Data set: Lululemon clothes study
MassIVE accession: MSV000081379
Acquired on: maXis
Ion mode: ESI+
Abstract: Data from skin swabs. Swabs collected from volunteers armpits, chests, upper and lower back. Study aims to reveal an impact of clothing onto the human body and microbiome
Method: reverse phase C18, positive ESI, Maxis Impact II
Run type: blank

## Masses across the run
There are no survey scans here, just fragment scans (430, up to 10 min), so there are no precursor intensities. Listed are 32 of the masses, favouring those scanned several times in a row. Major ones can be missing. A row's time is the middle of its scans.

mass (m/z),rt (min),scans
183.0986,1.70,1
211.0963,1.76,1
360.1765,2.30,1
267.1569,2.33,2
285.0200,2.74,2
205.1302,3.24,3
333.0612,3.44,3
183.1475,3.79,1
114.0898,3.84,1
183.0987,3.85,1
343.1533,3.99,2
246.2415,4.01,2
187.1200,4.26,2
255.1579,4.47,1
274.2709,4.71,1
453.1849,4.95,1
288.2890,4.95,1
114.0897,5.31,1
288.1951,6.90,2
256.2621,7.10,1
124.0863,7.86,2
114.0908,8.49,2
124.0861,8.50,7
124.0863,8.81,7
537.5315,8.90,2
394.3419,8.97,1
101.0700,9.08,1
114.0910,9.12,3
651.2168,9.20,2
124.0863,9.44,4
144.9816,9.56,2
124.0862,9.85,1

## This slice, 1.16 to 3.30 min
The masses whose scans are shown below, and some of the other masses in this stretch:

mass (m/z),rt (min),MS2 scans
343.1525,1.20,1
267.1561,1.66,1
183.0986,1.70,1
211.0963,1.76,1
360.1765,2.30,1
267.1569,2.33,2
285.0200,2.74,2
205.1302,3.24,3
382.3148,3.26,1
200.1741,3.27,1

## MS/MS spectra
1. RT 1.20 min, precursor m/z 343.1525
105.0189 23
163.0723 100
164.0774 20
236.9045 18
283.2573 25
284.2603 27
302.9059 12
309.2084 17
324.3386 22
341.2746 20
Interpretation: Ion formula probably C20H23O5+. Some main peaks are unassigned, so the spectrum may be mixed.

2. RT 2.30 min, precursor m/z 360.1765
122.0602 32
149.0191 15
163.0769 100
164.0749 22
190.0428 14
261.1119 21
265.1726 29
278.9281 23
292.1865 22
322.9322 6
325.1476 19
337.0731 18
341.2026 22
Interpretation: Ion formula probably C20H26NO5+. A better scan would help confirm this.

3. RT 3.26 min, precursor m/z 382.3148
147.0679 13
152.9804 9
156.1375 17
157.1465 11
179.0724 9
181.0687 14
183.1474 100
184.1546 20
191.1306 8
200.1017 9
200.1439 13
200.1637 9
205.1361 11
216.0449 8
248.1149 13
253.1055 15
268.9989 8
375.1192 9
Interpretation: Ion formula probably C20H40N5O2+. This ion alone may not settle the call.
Annotated peaks: 205.1361 = C12H17N2O+ | 200.1637 = C11H22NO2+ | 200.1439 = C14H18N+ | 184.1546 = C8H18N5+ | 156.1375 = C9H18NO+

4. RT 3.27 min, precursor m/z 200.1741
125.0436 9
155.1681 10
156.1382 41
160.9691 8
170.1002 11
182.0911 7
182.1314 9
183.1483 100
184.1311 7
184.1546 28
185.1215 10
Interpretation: Ion formula probably C10H22N3O+. This ion alone may not settle the call.
Annotated peaks: 183.1483 = C10H19N2O+ loss of NH3 | 156.1382 = C9H18NO+ loss of CH4N2

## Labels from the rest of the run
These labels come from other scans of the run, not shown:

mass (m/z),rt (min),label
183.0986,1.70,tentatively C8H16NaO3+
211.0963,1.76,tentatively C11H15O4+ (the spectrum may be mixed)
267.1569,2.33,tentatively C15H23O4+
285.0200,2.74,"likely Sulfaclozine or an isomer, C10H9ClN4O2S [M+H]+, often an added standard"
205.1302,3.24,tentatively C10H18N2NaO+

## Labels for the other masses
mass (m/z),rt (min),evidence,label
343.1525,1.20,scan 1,tentatively C20H23O5+ (the spectrum may be mixed)
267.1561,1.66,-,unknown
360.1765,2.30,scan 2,tentatively C20H26NO5+
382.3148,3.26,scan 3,tentatively C20H40N5O2+
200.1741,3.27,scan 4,tentatively C10H22N3O+